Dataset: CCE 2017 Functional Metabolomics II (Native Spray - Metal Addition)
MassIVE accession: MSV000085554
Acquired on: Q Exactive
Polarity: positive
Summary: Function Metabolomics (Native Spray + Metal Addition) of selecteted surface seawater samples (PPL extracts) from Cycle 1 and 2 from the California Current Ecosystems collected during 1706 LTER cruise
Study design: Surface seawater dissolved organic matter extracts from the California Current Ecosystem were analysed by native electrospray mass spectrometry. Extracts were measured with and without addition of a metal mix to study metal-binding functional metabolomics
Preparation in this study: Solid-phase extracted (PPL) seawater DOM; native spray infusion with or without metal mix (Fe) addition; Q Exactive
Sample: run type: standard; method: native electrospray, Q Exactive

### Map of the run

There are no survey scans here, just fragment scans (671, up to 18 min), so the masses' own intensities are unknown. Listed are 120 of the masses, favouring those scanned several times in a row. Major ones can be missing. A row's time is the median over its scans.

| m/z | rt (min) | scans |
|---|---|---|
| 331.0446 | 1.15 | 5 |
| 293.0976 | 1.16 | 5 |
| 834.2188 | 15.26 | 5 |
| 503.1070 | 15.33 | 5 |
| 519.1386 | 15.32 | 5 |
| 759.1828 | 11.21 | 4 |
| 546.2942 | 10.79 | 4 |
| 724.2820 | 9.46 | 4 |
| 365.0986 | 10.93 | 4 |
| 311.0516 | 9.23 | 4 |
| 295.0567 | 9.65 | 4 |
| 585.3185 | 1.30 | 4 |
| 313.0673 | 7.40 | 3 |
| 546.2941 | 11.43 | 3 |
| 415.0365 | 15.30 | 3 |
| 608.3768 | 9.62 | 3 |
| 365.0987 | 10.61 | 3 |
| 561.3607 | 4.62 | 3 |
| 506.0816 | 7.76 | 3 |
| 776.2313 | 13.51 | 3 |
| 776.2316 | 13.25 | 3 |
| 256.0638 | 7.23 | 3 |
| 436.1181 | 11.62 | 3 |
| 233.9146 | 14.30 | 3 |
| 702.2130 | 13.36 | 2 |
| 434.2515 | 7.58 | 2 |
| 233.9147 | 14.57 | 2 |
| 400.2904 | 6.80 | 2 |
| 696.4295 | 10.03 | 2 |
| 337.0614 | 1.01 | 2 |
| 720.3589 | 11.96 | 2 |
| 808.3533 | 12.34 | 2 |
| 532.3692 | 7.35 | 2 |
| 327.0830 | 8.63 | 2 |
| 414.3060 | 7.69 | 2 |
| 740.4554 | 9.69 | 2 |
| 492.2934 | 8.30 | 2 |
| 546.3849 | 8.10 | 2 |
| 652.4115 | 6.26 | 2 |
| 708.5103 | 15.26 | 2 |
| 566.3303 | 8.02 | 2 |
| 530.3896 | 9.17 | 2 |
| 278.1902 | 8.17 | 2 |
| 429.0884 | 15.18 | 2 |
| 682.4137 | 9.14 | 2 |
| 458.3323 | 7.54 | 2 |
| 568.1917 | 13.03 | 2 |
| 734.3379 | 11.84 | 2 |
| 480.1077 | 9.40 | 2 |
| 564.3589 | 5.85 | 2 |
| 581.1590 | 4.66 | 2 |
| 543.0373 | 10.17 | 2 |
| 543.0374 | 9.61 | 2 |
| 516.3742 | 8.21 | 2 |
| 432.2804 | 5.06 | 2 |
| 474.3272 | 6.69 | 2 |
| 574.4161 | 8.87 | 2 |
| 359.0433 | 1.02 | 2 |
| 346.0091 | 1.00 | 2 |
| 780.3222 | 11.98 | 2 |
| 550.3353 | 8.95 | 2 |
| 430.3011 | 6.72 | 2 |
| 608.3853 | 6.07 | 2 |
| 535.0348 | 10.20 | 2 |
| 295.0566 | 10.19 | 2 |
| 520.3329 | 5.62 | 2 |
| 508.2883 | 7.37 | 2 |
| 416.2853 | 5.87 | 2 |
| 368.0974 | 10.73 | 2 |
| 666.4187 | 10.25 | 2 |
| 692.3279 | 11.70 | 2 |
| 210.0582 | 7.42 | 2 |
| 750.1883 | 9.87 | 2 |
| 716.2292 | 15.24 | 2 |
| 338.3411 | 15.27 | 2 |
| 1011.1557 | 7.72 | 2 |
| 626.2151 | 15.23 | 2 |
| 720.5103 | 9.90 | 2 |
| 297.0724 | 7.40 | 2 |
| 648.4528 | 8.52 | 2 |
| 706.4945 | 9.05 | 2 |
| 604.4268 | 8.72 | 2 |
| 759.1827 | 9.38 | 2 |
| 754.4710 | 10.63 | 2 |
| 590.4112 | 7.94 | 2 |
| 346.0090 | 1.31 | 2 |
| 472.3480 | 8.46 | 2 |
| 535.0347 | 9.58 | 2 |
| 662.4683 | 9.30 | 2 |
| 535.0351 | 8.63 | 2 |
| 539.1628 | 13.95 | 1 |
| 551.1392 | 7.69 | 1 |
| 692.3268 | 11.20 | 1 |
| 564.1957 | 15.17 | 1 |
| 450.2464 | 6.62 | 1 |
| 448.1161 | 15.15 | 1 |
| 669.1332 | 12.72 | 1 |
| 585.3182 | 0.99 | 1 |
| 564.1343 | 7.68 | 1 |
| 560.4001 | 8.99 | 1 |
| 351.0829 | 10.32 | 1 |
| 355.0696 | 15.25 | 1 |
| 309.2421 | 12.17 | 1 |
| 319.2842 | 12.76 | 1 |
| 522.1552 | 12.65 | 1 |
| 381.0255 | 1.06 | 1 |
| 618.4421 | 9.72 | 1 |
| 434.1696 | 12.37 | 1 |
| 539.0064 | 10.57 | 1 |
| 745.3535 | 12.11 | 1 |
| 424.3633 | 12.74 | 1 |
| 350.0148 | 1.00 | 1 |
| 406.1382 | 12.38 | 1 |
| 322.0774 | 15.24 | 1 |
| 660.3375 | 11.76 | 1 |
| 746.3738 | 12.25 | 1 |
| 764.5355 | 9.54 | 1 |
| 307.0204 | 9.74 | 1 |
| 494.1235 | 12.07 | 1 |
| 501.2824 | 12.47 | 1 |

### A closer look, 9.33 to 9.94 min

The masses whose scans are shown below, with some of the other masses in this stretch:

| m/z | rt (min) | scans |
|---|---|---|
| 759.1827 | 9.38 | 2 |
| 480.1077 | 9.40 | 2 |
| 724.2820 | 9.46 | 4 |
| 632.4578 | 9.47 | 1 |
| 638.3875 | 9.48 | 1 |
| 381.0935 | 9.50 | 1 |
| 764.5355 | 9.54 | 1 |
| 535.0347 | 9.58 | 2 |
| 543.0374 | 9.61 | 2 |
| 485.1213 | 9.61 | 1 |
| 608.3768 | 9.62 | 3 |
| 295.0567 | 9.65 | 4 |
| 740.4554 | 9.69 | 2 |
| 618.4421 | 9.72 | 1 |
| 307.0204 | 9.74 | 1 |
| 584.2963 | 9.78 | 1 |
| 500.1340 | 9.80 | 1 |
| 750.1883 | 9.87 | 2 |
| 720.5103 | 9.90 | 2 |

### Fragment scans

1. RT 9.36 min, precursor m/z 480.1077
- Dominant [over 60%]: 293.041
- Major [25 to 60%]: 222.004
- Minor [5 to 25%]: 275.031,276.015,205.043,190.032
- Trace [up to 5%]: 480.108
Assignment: Ion C21H26N3O4S3+, likely [M+H]+ of C21H25N3O4S3; structure open. (p = 0.96).
Peak assignments:
- 190.032 C10H8NOS+
- 205.043 C10H9N2OS+
- 222.004 C10H8NOS2+
- 275.031 C13H11N2OS2+
- 293.041 C13H13N2O2S2+ (loss of C8H13NO2S)
- 480.108 C21H26N3O4S3+ precursor

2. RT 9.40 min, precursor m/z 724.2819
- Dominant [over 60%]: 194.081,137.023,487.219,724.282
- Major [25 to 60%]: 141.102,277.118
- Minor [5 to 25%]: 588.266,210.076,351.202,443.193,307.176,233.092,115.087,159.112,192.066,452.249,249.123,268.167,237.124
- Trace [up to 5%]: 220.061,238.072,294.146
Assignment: Best ion formula, uncertain: C35H42N5O12+. (p = 0.59).
Peak assignments:
- 115.087 C5H11N2O+
- 137.023 C7H5O3+
- 141.102 C7H13N2O+
- 159.112 C7H15N2O2+
- 192.066 C10H10NO3+
- 194.081 C10H12NO3+
- 210.076 C10H12NO4+
- 233.092 C12H13N2O3+
- 237.124 C12H17N2O3+
- 238.072 C11H12NO5+
- 268.167 C13H22N3O3+
- 294.146 C14H20N3O4+
- 724.282 C35H42N5O12+ precursor

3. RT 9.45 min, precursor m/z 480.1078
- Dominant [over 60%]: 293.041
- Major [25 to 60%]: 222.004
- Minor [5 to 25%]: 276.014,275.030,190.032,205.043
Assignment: Ion C21H26N3O4S3+, likely [M+H]+ of C21H25N3O4S3; structure open. (p = 0.96).
Peak assignments:
- 190.032 C10H8NOS+
- 205.043 C10H9N2OS+
- 222.004 C10H8NOS2+
- 275.030 C13H11N2OS2+
- 276.014 C5H14N3O4S3+
- 293.041 C13H13N2O2S2+ (loss of C8H13NO2S)

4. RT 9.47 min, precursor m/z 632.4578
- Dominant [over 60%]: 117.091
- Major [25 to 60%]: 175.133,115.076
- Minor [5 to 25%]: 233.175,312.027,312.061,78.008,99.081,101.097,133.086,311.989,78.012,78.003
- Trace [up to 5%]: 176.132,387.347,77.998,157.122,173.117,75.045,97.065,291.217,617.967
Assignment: Ion C30H66NO12+, likely [M+NH4]+ of C30H62O12; structure open. (p = 0.93).
Possible structures for C30H62O12 [M+NH4]+ (probability):
- CC(CO)OCC(C)OCC(C)OCC(C)OCC(C)OCC(C)OCC(C)OCC(C)OCCOCCOCCO (in silico): 0.09
- COCCOCC(O)COC(C)COC(C)COC(C)COC(C)COC(C)COC(C)COC(C)COC(C)CO: 0.03
- not listed: 0.88
Peak assignments:
- 75.045 C3H7O2+
- 97.065 C6H9O+
- 99.081 C6H11O+
- 101.097 C6H13O+
- 115.076 C6H11O2+
- 117.091 C6H13O2+
- 133.086 C6H13O3+
- 157.122 C9H17O2+
- 173.117 C9H17O3+
- 175.133 C9H19O3+
- 233.175 C12H25O4+
- 291.217 C15H31O5+

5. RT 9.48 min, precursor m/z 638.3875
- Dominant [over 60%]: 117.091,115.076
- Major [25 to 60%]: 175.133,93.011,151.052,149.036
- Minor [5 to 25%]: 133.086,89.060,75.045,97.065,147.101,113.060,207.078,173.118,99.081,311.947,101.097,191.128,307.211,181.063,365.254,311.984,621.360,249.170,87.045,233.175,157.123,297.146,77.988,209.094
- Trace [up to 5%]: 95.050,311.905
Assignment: Fragments with one fitting formula: 173.118 C9H17O3+, 157.123 C9H17O2+, 101.097 C6H13O+, 99.081 C6H11O+, 97.065 C6H9O+, 89.060 C4H9O2+, 87.045 C4H7O2+, 75.045 C3H7O2+.

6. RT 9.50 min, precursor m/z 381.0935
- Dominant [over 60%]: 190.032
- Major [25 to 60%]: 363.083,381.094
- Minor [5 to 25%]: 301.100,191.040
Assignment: Best ion formula, uncertain: C17H21N2O4S2+. (p = 0.60).
Peak assignments:
- 190.032 C10H8NOS+ (loss of C7H13NO3S)
- 363.083 C17H19N2O3S2+ (loss of H2O)
- 381.094 C17H21N2O4S2+ precursor

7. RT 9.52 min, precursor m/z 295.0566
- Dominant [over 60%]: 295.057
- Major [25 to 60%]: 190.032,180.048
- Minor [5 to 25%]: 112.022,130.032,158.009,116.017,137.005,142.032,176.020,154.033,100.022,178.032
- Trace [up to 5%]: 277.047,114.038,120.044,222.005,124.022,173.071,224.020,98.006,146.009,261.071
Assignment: Ion C13H15N2O2S2+, likely [M+H]+ of C13H14N2O2S2; structure open. (p = 0.98).
Peak assignments:
- 98.006 C4H4NS+ (loss of C9H11NO2S)
- 100.022 C4H6NS+ (loss of C9H9NO2S)
- 112.022 C5H6NS+ (loss of C8H9NO2S)
- 114.038 C5H8NS+ (loss of C8H7NO2S)
- 116.017 C4H6NOS+ (loss of C9H9NOS)
- 120.044 C7H6NO+ (loss of C6H9NOS2)
- 124.022 C6H6NS+ (loss of C7H9NO2S)
- 130.032 C5H8NOS+ (loss of C8H7NOS)
- 137.005 C7H5OS+ (loss of C6H10N2OS)
- 142.032 C6H8NOS+ (loss of C7H7NOS)
- 146.009 C5H8NS2+ (loss of C8H7NO2)
- 154.033 C7H8NOS+ (loss of C6H7NOS)
- 158.009 C6H8NS2+ (loss of C7H7NO2)
- 173.071 C10H9N2O+ (loss of C3H6OS2)
- 176.020 C6H10NOS2+ (loss of C7H5NO)
- 178.032 C9H8NOS+ (loss of C4H7NOS)
- 180.048 C9H10NOS+ (loss of C4H5NOS)
- 190.032 C10H8NOS+ (loss of C3H7NOS)
- 222.005 C10H8NOS2+ (loss of C3H7NO)
- 224.020 C10H10NOS2+ (loss of C3H5NO)
- 261.071 C13H13N2O2S+ (loss of H2S)
- 277.047 C13H13N2OS2+ (loss of H2O)
- 295.057 C13H15N2O2S2+ precursor

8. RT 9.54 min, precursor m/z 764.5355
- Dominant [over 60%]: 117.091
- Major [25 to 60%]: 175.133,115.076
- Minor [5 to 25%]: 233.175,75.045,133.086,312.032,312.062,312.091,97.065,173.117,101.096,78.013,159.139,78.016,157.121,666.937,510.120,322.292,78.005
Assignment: Fragments with one fitting formula: 159.139 C9H19O2+, 133.086 C6H13O3+, 117.091 C6H13O2+, 115.076 C6H11O2+, 101.096 C6H13O+, 97.065 C6H9O+, 75.045 C3H7O2+.

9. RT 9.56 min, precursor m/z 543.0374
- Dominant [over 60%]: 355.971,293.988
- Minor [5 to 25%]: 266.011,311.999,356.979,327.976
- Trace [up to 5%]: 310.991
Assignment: Likely inorganic or metal-containing ion. (p = 0.80)

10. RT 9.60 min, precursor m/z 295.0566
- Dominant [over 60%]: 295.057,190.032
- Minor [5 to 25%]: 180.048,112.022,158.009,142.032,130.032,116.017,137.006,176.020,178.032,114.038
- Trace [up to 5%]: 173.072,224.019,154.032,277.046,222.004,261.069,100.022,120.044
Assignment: Ion C13H15N2O2S2+, likely [M+H]+ of C13H14N2O2S2; structure open. (p = 0.92).
Possible structures for C13H14N2O2S2 [M+H]+ (probability):
- O=CC1CSC(C2CSC(c3ccccc3O)=N2)N1 (in silico): 0.20
- not listed: 0.80
Peak assignments:
- 100.022 C4H6NS+ (loss of C9H9NO2S)
- 112.022 C5H6NS+ (loss of C8H9NO2S)
- 114.038 C5H8NS+ (loss of C8H7NO2S)
- 116.017 C4H6NOS+ (loss of C9H9NOS)
- 120.044 C7H6NO+ (loss of C6H9NOS2)
- 130.032 C5H8NOS+ (loss of C8H7NOS)
- 137.006 C7H5OS+ (loss of C6H10N2OS)
- 142.032 C6H8NOS+ (loss of C7H7NOS)
- 154.032 C7H8NOS+ (loss of C6H7NOS)
- 158.009 C6H8NS2+ (loss of C7H7NO2)
- 173.072 C10H9N2O+ (loss of C3H6OS2)
- 176.020 C6H10NOS2+ (loss of C7H5NO)
- 178.032 C9H8NOS+ (loss of C4H7NOS)
- 180.048 C9H10NOS+ (loss of C4H5NOS)
- 190.032 C10H8NOS+ (loss of C3H7NOS)
- 222.004 C10H8NOS2+ (loss of C3H7NO)
- 261.069 C13H13N2O2S+ (loss of H2S)
- 277.046 C13H13N2OS2+ (loss of H2O)
- 295.057 C13H15N2O2S2+ precursor

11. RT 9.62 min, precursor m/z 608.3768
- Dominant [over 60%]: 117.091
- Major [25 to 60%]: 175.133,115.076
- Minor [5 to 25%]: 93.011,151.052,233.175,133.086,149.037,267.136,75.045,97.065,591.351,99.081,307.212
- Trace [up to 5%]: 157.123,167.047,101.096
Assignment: Fragments with one fitting formula: 117.091 C6H13O2+, 115.076 C6H11O2+, 99.081 C6H11O+, 97.065 C6H9O+, 75.045 C3H7O2+. Ranked ion formulas (unconfirmed): C31H55NNaO9+ 0.18.

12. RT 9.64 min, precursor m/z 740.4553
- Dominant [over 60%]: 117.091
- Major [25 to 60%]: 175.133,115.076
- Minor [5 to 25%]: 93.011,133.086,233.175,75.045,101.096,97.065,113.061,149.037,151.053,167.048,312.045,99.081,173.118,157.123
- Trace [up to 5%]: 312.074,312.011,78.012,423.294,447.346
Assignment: Fragments with one fitting formula: 173.118 C9H17O3+, 157.123 C9H17O2+, 117.091 C6H13O2+, 115.076 C6H11O2+, 113.061 C6H9O2+, 101.096 C6H13O+, 99.081 C6H11O+, 97.065 C6H9O+, 75.045 C3H7O2+.

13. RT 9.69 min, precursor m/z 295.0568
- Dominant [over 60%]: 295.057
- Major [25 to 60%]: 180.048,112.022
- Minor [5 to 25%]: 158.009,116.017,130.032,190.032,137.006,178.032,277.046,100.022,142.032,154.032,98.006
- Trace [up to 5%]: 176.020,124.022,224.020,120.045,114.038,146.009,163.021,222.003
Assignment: Ion C13H15N2O2S2+, likely [M+H]+ of C13H14N2O2S2; structure open. (p = 0.98).
Peak assignments:
- 98.006 C4H4NS+ (loss of C9H11NO2S)
- 100.022 C4H6NS+ (loss of C9H9NO2S)
- 112.022 C5H6NS+ (loss of C8H9NO2S)
- 114.038 C5H8NS+ (loss of C8H7NO2S)
- 116.017 C4H6NOS+ (loss of C9H9NOS)
- 120.045 C7H6NO+ (loss of C6H9NOS2)
- 124.022 C6H6NS+ (loss of C7H9NO2S)
- 130.032 C5H8NOS+ (loss of C8H7NOS)
- 137.006 C7H5OS+ (loss of C6H10N2OS)
- 142.032 C6H8NOS+ (loss of C7H7NOS)
- 146.009 C5H8NS2+ (loss of C8H7NO2)
- 154.032 C7H8NOS+ (loss of C6H7NOS)
- 158.009 C6H8NS2+ (loss of C7H7NO2)
- 163.021 C9H7OS+ (loss of C4H8N2OS)
- 176.020 C6H10NOS2+ (loss of C7H5NO)
- 178.032 C9H8NOS+ (loss of C4H7NOS)
- 180.048 C9H10NOS+ (loss of C4H5NOS)
- 190.032 C10H8NOS+ (loss of C3H7NOS)
- 224.020 C10H10NOS2+ (loss of C3H5NO)
- 277.046 C13H13N2OS2+ (loss of H2O)
- 295.057 C13H15N2O2S2+ precursor

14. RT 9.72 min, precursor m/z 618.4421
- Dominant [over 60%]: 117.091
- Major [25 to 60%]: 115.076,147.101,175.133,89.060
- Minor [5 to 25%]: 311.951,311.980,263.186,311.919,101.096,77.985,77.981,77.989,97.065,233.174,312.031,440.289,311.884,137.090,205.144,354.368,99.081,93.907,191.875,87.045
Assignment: Best ion formula, uncertain: C29H64NO12+. (p = 0.58).
Peak assignments:
- 87.045 C4H7O2+
- 89.060 C4H9O2+
- 97.065 C6H9O+
- 99.081 C6H11O+
- 101.096 C6H13O+
- 115.076 C6H11O2+
- 117.091 C6H13O2+
- 147.101 C7H15O3+
- 175.133 C9H19O3+
- 205.144 C10H21O4+
- 263.186 C13H27O5+

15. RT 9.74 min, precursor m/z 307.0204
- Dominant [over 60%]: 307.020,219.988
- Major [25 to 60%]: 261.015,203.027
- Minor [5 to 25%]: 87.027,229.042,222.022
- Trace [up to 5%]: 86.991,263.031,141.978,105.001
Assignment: Tentatively O=C(O)C1CSC(c2csc(-c3ccccc3O)n2)=N1 (C13H10N2O3S2, [M+H]+). (p = 0.54). Likely class: Carboxylic acids and derivatives.
Possible structures for C13H10N2O3S2 [M+H]+ (probability):
- O=C(O)C1CSC(c2csc(-c3ccccc3O)n2)=N1: 0.54
- C=COc1ccc2nc(C3=NC(C(=O)O)CS3)sc2c1: 0.06
- O=C(O)C1CSC(C=Cc2nc3ccc(O)cc3s2)=N1: 0.03
- not listed: 0.37
Peak assignments:
- 86.991 C3H3OS+
- 105.001 C3H5O2S+
- 141.978 C5H4NS2+ (loss of C8H7NO3)
- 203.027 C10H7N2OS+ (loss of C3H4O2S)
- 219.988 C10H6NOS2+ (loss of C3H5NO2)
- 222.022 C10H8NO3S+ (loss of C3H3NS)
- 261.015 C12H9N2OS2+ (loss of CH2O2)
- 263.031 C12H11N2OS2+ (loss of CO2)
- 307.020 C13H11N2O3S2+ precursor

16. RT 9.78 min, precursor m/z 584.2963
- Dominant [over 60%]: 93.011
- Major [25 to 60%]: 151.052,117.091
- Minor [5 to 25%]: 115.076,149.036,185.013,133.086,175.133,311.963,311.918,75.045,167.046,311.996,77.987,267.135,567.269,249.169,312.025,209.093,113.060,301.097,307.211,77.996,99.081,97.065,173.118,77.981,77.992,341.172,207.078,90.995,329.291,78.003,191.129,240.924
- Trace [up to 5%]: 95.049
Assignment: Fragments with one fitting formula: 173.118 C9H17O3+, 117.091 C6H13O2+, 115.076 C6H11O2+, 113.060 C6H9O2+, 99.081 C6H11O+, 97.065 C6H9O+, 75.045 C3H7O2+.

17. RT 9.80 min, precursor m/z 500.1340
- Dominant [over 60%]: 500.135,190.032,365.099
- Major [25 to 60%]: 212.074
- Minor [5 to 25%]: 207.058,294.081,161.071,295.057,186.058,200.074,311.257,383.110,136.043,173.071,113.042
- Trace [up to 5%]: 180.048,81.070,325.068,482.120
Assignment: Ion C21H30N3O5S3+, likely [M+H]+ of C21H29N3O5S3; structure open. (p = 0.75).
Peak assignments:
- 81.070 C6H9+
- 113.042 C6H9S+
- 136.043 C4H10NO2S+
- 161.071 C9H9N2O+
- 173.071 C10H9N2O+
- 180.048 C9H10NOS+
- 186.058 C8H12NO2S+
- 190.032 C10H8NOS+
- 200.074 C9H14NO2S+
- 207.058 C10H11N2OS+
- 212.074 C10H14NO2S+
- 294.081 C14H16NO4S+
- 295.057 C13H15N2O2S2+
- 325.068 C14H17N2O3S2+ (loss of C7H13NO2S)
- 365.099 C17H21N2O3S2+ (loss of C4H9NO2S)
- 383.110 C17H23N2O4S2+ (loss of C4H7NOS)
- 500.135 C21H30N3O5S3+ precursor

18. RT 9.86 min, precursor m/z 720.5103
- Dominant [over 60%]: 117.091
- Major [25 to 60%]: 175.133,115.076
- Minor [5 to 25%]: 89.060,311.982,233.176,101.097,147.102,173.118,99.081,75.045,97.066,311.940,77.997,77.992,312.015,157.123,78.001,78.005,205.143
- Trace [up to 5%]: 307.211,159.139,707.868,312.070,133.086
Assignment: Fragments with one fitting formula: 173.118 C9H17O3+, 157.123 C9H17O2+, 147.102 C7H15O3+, 117.091 C6H13O2+, 115.076 C6H11O2+, 101.097 C6H13O+, 99.081 C6H11O+, 97.066 C6H9O+, 89.060 C4H9O2+, 75.045 C3H7O2+.

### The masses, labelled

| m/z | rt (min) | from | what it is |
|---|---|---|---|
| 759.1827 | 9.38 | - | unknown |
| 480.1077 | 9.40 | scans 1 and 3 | probably C21H25N3O4S3 [M+H]+ |
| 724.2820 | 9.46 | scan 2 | tentatively C35H42N5O12+ |
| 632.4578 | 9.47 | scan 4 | probably C30H62O12 [M+NH4]+ |
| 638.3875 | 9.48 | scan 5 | unknown |
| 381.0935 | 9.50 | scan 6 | tentatively C17H21N2O4S2+ |
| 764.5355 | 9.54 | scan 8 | unknown |
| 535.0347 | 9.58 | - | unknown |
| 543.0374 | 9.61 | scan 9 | probably an inorganic or metal-containing ion |
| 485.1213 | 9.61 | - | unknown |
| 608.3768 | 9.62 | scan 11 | unknown |
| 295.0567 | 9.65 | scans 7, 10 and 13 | probably C13H14N2O2S2 [M+H]+ |
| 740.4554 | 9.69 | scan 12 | unknown |
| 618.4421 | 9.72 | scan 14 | tentatively C29H64NO12+ |
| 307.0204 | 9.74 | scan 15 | tentatively O=C(O)C1CSC(c2csc(-c3ccccc3O)n2)=N1, C13H10N2O3S2 [M+H]+ |
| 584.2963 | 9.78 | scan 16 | unknown |
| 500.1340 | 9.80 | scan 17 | probably C21H29N3O5S3 [M+H]+ |
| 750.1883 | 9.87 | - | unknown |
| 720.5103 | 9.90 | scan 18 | unknown |